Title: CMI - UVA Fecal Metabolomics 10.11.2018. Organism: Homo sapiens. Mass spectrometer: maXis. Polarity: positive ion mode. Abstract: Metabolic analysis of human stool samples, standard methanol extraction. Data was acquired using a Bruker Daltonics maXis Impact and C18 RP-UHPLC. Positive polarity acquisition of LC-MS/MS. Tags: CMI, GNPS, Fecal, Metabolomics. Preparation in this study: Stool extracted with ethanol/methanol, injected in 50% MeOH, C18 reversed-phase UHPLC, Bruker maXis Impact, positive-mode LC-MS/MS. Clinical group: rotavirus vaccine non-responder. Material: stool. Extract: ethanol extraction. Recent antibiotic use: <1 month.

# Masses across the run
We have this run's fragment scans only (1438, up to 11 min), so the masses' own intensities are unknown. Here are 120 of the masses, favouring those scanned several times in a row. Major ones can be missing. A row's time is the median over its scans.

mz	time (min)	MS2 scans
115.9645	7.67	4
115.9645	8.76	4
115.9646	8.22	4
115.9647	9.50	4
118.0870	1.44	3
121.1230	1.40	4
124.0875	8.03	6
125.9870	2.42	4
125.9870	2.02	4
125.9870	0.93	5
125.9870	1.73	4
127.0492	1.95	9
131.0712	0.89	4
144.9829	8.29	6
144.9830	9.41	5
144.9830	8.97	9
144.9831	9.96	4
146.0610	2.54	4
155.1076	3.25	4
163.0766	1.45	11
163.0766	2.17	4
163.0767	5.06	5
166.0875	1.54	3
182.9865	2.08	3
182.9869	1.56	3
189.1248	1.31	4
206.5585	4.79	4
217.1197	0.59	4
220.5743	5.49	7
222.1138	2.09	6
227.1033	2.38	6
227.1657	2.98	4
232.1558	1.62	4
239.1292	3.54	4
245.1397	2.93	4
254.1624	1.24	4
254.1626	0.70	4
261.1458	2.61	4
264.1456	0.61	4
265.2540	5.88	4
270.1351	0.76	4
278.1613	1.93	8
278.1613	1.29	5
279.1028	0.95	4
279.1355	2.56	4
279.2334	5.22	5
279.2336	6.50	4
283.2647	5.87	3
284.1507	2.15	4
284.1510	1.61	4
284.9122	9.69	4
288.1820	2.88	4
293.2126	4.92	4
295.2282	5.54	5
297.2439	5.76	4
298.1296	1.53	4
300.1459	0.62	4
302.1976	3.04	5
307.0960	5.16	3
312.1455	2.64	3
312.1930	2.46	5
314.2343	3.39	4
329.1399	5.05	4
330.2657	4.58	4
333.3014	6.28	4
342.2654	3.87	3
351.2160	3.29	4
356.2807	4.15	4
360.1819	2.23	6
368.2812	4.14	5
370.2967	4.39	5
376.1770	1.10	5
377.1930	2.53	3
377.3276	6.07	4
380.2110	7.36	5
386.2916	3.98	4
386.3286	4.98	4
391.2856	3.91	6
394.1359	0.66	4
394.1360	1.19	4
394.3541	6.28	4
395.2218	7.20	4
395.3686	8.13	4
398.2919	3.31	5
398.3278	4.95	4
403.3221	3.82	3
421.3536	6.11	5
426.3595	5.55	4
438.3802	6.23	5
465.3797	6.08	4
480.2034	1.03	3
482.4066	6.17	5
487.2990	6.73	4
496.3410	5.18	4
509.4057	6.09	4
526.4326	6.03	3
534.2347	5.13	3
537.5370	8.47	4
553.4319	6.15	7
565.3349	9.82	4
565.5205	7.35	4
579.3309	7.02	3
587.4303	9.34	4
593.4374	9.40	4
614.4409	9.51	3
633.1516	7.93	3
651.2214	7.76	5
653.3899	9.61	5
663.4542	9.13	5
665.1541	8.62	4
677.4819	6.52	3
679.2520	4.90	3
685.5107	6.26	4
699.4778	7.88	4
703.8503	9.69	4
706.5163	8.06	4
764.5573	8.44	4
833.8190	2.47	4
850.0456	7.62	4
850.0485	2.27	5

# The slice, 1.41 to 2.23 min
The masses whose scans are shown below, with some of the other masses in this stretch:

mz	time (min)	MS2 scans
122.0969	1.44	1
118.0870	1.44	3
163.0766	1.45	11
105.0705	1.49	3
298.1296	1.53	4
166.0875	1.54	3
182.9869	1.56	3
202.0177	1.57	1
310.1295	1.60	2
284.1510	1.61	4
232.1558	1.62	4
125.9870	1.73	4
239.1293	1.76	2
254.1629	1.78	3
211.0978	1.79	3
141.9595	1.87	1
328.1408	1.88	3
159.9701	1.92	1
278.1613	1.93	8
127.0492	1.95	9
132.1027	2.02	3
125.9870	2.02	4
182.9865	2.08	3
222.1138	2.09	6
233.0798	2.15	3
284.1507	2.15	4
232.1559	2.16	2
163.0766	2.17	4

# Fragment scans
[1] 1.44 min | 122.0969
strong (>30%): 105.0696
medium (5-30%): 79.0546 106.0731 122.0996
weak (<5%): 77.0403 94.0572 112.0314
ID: Ion formula C8H12N+; adduct and structure open.
Annotated peaks:
  79.0546 = C6H7+ loss of C2H5N
  105.0696 = C8H9+ loss of NH3

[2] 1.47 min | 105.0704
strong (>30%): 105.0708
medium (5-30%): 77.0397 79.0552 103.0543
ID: Ion formula C8H9+; adduct and structure open.
Annotated peaks:
  77.0397 = C6H5+ loss of C2H4
  79.0552 = C6H7+ loss of C2H2
  105.0708 = C8H9+ precursor

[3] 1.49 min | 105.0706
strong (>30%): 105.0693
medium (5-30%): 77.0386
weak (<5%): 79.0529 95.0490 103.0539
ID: Ion formula C8H9+; adduct and structure open.
Annotated peaks:
  77.0386 = C6H5+ loss of C2H4
  105.0693 = C8H9+ precursor

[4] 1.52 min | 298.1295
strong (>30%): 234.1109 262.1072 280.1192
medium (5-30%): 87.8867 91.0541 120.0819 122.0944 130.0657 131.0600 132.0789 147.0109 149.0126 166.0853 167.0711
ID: Ion formula C14H20NO6+; adduct and structure open.
Annotated peaks:
  91.0541 = C7H7+
  120.0819 = C8H10N+
  130.0657 = C9H8N+
  167.0711 = C9H11O3+
  262.1072 = C14H16NO4+ loss of 2 H2O
  280.1192 = C14H18NO5+ loss of H2O
Possible structures for C14H19NO6 [M+H]+ (probability):
  COc1ccc(C=NC2C(O)OC(CO)C(O)C2O)cc1 0.07
  CC1=C(C(=O)O)C(CCCCC(=O)O)C(C(=O)O)=C(C)N1 0.04
  something else 0.89

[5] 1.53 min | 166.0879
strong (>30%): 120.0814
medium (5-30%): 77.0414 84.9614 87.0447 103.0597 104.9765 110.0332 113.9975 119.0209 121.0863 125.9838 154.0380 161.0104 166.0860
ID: Likely formula C9H11NO2 ([M+H]+, ion C9H12NO2+).
Annotated peaks:
  87.0447 = C4H7O2+ loss of C5H5N
  120.0814 = C8H10N+ loss of CH2O2
  166.0860 = C9H12NO2+ precursor
Possible structures (probability):
  Cinnamic acid, O=C(O)C=Cc1ccccc1 as [M+NH4]+ 0.07
  Phenylalanine, NC(Cc1ccccc1)C(=O)O as [M+H]+ 0.06
  something else 0.87

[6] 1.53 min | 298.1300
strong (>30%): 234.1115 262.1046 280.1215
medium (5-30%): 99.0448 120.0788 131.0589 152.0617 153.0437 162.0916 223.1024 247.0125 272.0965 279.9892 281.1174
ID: Ion formula C14H20NO6+; adduct and structure open.
Annotated peaks:
  99.0448 = C5H7O2+
  153.0437 = C7H7NO3+•
  162.0916 = C10H12NO+
  280.1215 = C14H18NO5+ loss of H2O

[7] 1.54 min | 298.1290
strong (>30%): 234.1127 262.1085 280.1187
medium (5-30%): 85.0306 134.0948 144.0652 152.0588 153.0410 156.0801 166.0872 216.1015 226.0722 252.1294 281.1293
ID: Likely formula C14H19NO6 ([M+H]+, ion C14H20NO6+).
Annotated peaks:
  153.0410 = C4H9O6+
  166.0872 = C9H12NO2+
  226.0722 = C10H12NO5+ loss of C4H8O
  234.1127 = C13H16NO3+ loss of CH2O2 + H2O
  262.1085 = C14H16NO4+ loss of 2 H2O
  280.1187 = C14H18NO5+ loss of H2O

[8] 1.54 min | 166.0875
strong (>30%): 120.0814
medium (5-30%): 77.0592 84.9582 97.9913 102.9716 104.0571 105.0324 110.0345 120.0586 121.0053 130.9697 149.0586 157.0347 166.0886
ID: Likely formula C9H11NO2 ([M+H]+, ion C9H12NO2+).
Annotated peaks:
  77.0592 = C3H9O2+ loss of C6H3N
  120.0814 = C8H10N+ loss of CH2O2
  166.0886 = C9H12NO2+ precursor
Possible structures (probability):
  Cinnamic acid, O=C(O)C=Cc1ccccc1 as [M+NH4]+ 0.19
  Phenylalanine, NC(Cc1ccccc1)C(=O)O as [M+H]+ 0.10
  something else 0.71

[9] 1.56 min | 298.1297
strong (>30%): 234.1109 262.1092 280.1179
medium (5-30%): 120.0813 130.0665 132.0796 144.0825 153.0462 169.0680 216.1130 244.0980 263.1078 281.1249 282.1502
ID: Ion formula C14H20NO6+; adduct and structure open.
Annotated peaks:
  120.0813 = C8H10N+
  130.0665 = C9H8N+
  144.0825 = C10H10N+
  244.0980 = C14H14NO3+ loss of 3 H2O
  262.1092 = C14H16NO4+ loss of 2 H2O
  280.1179 = C14H18NO5+ loss of H2O
Possible structures for C14H19NO6 [M+H]+ (probability):
  CC1=C(C(=O)O)C(CCCCC(=O)O)C(C(=O)O)=C(C)N1 0.14
  COc1ccc(C=NC2C(O)OC(CO)C(O)C2O)cc1 0.03
  something else 0.83

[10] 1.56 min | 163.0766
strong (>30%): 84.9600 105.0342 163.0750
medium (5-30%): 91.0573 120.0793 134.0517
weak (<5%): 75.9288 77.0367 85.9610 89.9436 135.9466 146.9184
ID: Ion formula C10H11O2+; adduct and structure open. May be an in-source fragment.
Annotated peaks:
  105.0342 = C7H5O+ loss of C3H6O
  163.0750 = C10H11O2+ precursor

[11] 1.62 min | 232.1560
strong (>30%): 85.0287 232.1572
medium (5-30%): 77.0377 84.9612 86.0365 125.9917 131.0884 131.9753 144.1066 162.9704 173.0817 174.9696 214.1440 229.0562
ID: Ion formula C11H22NO4+; adduct and structure open.
Annotated peaks:
  85.0287 = C4H5O2+
  173.0817 = C8H13O4+ loss of C3H9N
  214.1440 = C11H20NO3+ loss of H2O
  232.1572 = C11H22NO4+ precursor

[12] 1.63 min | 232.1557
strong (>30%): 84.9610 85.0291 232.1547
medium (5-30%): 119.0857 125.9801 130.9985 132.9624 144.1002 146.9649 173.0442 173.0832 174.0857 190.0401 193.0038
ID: Ion formula C11H22NO4+; adduct and structure open.
Annotated peaks:
  85.0291 = C4H5O2+
  119.0857 = C9H11+
  232.1547 = C11H22NO4+ precursor

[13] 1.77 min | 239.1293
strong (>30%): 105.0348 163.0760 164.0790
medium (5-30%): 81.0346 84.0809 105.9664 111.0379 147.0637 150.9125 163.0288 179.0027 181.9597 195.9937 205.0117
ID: Low-mass fragments fit 84.0809 C5H10N+, 81.0346 C5H5O+.

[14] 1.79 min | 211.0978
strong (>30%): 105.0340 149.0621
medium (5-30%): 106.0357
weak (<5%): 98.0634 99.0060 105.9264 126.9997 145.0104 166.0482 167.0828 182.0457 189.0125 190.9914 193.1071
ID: Ion formula C11H15O4+; adduct and structure open. This scan alone may not settle the call. Some main peaks are unassigned, so the spectrum may be mixed.

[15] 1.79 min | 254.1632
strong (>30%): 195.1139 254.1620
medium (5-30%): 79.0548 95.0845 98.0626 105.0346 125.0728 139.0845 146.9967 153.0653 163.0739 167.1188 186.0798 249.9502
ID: Ion formula probably C11H20N5O2+. This scan alone may not settle the call.
Annotated peaks:
  79.0548 = C6H7+
  105.0346 = C7H5O+
  163.0739 = C8H9N3O+•
  167.1188 = C9H15N2O+ loss of C2H5N3O
  195.1139 = C10H15N2O2+ loss of CH5N3
  254.1620 = C11H20N5O2+ precursor
Possible structures for C11H19N5O2 [M+H]+ (probability):
  Verpacamide A, NC(N)=NCCCC1NC(=O)C2CCCN2C1=O 0.24
  something else 0.76

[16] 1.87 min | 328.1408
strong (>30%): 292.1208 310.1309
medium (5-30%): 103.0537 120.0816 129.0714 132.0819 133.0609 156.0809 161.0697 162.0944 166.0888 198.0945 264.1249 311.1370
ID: Likely formula C15H21NO7 ([M+H]+, ion C15H22NO7+).
Annotated peaks:
  103.0537 = C8H7+
  120.0816 = C8H10N+
  129.0714 = C10H9+
  132.0819 = C9H10N+
  156.0809 = C11H10N+
  264.1249 = C14H18NO4+ loss of CH2O2 + H2O
  292.1208 = C15H18NO5+ loss of 2 H2O
  310.1309 = C15H20NO6+ loss of H2O
Possible structures for C15H21NO7 [M+H]+ (probability):
  O=CC(NC(Cc1ccccc1)C(=O)O)C(O)C(O)C(O)CO 0.22
  something else 0.78

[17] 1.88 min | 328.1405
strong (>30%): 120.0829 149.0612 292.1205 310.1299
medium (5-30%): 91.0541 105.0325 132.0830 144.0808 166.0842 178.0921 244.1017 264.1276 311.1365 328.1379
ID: Likely formula C15H21NO7 ([M+H]+, ion C15H22NO7+).
Annotated peaks:
  91.0541 = C7H7+
  144.0808 = C10H10N+
  149.0612 = C9H9O2+
  292.1205 = C15H18NO5+ loss of 2 H2O
  310.1299 = C15H20NO6+ loss of H2O
  311.1365 = C15H21NO6+•
  328.1379 = C15H22NO7+ precursor
Possible structures for C15H21NO7 [M+H]+ (probability):
  O=CC(NC(Cc1ccccc1)C(=O)O)C(O)C(O)C(O)CO 0.16
  something else 0.84

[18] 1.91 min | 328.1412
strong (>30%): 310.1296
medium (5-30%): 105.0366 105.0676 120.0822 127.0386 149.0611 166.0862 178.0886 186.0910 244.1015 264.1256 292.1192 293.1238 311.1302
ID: Likely formula C15H21NO7 ([M+H]+, ion C15H22NO7+).
Annotated peaks:
  120.0822 = C8H10N+
  127.0386 = C6H7O3+
  149.0611 = C9H9O2+
  166.0862 = C9H12NO2+
  264.1256 = C14H18NO4+ loss of CH2O2 + H2O
  292.1192 = C15H18NO5+ loss of 2 H2O
  310.1296 = C15H20NO6+ loss of H2O
Possible structures for C15H21NO7 [M+H]+ (probability):
  O=CC(NC(Cc1ccccc1)C(=O)O)C(O)C(O)C(O)CO 0.32
  NC(Cc1ccccc1)C(=O)OC(C=O)C(O)C(O)C(O)CO 0.03
  something else 0.65

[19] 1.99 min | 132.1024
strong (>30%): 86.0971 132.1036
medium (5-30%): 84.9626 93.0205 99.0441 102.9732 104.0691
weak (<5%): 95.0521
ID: Likely formula C6H13NO2 ([M+H]+, ion C6H14NO2+). Class: Carboxylic acids and derivatives.
Annotated peaks:
  86.0971 = C5H12N+ loss of CH2O2
  132.1036 = C6H14NO2+ precursor
Possible structures for C6H13NO2 [M+H]+ (probability):
  Isoleucine, CCC(C)C(N)C(=O)O 0.18
  Leucine, CC(C)CC(N)C(=O)O 0.04
  something else 0.78

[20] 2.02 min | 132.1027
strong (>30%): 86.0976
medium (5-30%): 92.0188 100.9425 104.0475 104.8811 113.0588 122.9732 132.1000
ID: Likely formula C6H13NO2 ([M+H]+, ion C6H14NO2+).
Annotated peaks:
  86.0976 = C5H12N+ loss of CH2O2
Possible structures for C6H13NO2 [M+H]+ (probability):
  Isoleucine, CCC(C)C(N)C(=O)O 0.20
  Leucine, CC(C)CC(N)C(=O)O 0.05
  something else 0.75

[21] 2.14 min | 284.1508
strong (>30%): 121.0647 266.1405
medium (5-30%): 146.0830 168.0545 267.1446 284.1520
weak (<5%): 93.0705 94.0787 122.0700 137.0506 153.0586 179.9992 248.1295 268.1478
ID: Likely formula C14H21NO5 ([M+H]+, ion C14H22NO5+).
Annotated peaks:
  121.0647 = C8H9O+
  146.0830 = C6H12NO3+
  266.1405 = C14H20NO4+ loss of H2O
  284.1520 = C14H22NO5+ precursor

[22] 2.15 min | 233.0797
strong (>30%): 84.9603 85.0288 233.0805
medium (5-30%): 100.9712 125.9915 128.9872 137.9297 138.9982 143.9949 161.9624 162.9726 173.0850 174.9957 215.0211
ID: Ion formula C11H14NaO4+; adduct and structure open. This ion alone may not settle the call.

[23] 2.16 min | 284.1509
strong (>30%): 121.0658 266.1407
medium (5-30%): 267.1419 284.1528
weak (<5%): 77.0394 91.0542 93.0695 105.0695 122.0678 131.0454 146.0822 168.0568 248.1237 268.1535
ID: Likely formula C14H21NO5 ([M+H]+, ion C14H22NO5+).
Annotated peaks:
  121.0658 = C8H9O+
  146.0822 = C6H12NO3+
  266.1407 = C14H20NO4+ loss of H2O
  284.1528 = C14H22NO5+ precursor

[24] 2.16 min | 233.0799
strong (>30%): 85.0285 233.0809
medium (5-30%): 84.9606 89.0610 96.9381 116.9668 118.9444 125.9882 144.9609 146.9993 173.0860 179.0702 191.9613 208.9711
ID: Ion formula probably C11H14NaO4+. This ion alone may not settle the call.

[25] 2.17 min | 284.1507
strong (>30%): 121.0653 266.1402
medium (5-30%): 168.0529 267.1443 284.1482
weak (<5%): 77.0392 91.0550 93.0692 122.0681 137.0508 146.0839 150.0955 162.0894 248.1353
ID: Likely formula C14H21NO5 ([M+H]+, ion C14H22NO5+).
Annotated peaks:
  121.0653 = C8H9O+
  266.1402 = C14H20NO4+ loss of H2O
  284.1482 = C14H22NO5+ precursor

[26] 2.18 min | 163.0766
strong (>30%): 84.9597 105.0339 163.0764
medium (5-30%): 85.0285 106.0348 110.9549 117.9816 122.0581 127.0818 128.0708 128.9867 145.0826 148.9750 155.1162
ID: Ion formula C10H11O2+; adduct and structure open.

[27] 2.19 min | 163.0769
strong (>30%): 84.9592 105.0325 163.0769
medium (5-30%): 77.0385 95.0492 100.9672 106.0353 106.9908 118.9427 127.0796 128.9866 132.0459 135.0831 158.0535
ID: Ion formula probably C10H11O2+. This scan alone may not settle the call. Some main peaks are unassigned, so the spectrum may be mixed.

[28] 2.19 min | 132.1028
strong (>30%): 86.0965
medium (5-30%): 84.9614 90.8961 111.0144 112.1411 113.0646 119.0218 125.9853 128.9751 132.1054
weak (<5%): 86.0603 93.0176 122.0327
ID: Likely formula C6H13NO2 ([M+H]+, ion C6H14NO2+). This scan alone may not settle the call.
Annotated peaks:
  86.0603 = C4H8NO+ loss of C2H6O
  86.0965 = C5H12N+ loss of CH2O2
Possible structures for C6H13NO2 [M+H]+ (probability):
  Leucine, CC(C)CC(N)C(=O)O 0.10
  something else 0.90

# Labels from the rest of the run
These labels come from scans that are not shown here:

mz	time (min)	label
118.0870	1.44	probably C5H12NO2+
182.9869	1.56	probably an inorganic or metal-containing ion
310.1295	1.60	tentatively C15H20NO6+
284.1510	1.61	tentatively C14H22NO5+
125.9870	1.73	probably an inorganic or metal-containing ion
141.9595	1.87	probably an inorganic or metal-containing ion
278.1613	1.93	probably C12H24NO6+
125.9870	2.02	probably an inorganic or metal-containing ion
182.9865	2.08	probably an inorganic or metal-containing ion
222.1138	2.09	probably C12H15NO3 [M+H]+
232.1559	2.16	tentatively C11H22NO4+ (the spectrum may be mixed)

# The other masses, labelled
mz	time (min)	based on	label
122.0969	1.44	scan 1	C8H12N+
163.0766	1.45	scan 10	C10H11O2+
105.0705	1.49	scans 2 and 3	C8H9+
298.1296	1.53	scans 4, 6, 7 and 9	probably C14H19NO6 [M+H]+
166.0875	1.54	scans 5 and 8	probably C9H11NO2 [M+H]+
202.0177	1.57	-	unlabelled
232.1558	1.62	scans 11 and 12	C11H22NO4+
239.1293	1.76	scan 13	unlabelled
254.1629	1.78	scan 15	tentatively C11H20N5O2+
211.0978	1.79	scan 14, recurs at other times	probably C11H15O4+ (the spectrum may be mixed) (perhaps background, or a peak's tail)
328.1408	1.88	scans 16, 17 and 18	probably C15H21NO7 [M+H]+
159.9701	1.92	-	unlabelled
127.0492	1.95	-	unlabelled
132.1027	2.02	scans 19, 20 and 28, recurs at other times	probably C6H13NO2 [M+H]+ (perhaps background, or a peak's tail)
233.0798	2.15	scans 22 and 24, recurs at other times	probably C11H14NaO4+ (perhaps background, or a peak's tail)
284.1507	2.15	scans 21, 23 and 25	probably C14H21NO5 [M+H]+
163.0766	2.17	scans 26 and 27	probably C10H11O2+